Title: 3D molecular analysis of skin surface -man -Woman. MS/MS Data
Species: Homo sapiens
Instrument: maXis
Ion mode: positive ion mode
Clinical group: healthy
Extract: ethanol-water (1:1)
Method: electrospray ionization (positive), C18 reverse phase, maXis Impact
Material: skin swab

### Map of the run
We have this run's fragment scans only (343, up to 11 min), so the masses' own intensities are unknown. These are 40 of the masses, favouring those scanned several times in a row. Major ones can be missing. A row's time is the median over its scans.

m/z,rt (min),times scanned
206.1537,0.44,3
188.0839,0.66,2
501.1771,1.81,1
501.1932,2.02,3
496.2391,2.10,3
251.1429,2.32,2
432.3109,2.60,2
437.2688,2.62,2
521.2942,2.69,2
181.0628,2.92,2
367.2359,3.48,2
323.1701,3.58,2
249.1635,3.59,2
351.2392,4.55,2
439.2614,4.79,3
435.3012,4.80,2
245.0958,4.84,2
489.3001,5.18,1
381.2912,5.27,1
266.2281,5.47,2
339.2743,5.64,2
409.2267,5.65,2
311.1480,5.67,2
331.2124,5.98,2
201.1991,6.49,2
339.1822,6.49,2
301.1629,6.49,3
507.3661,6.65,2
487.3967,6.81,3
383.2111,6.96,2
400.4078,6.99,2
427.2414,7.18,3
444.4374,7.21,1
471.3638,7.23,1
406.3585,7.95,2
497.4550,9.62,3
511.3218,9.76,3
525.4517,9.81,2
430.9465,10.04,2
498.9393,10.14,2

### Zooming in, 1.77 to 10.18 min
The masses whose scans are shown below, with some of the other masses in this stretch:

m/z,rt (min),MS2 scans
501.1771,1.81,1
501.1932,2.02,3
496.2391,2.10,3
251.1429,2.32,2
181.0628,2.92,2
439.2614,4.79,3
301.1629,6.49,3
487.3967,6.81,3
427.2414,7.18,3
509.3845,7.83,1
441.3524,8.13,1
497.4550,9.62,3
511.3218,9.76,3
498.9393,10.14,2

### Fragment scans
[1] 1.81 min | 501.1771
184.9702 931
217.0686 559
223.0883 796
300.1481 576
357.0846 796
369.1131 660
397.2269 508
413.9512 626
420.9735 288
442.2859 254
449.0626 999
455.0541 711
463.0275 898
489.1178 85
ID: Tentative composition C27H25N4O6+.

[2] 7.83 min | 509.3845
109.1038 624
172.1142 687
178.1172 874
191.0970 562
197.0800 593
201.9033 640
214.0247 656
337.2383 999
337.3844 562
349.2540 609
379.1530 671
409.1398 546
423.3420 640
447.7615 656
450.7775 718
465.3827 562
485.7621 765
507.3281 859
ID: Tentative composition C30H53O6+. Much of the strong signal is not assigned to this ion.

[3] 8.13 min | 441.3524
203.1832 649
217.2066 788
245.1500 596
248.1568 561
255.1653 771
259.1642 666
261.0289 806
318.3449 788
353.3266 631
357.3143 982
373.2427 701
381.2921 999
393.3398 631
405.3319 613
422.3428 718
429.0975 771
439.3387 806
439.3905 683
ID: Tentative composition C24H50NaO5+. This ion alone may not settle the call.

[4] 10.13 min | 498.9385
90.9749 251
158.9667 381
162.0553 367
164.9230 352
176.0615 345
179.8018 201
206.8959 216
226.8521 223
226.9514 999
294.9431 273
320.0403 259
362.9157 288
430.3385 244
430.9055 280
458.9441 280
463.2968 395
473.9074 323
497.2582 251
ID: Likely inorganic or metal-containing ion. Confidence 0.65.

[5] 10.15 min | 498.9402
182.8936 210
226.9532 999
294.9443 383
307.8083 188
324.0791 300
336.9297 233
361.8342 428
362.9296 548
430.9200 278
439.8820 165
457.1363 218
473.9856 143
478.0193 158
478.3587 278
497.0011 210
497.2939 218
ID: Likely inorganic or metal-containing ion. Confidence 0.65.

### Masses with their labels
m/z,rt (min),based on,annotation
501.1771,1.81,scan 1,tentatively C27H25N4O6+
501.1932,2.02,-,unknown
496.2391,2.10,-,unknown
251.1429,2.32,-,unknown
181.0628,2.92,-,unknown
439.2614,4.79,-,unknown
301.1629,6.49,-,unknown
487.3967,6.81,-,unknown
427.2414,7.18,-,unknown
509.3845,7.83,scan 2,tentatively C30H53O6+ (the spectrum may be mixed)
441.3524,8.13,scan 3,tentatively C24H50NaO5+
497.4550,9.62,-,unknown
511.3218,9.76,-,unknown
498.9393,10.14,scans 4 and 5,probably an inorganic or metal-containing ion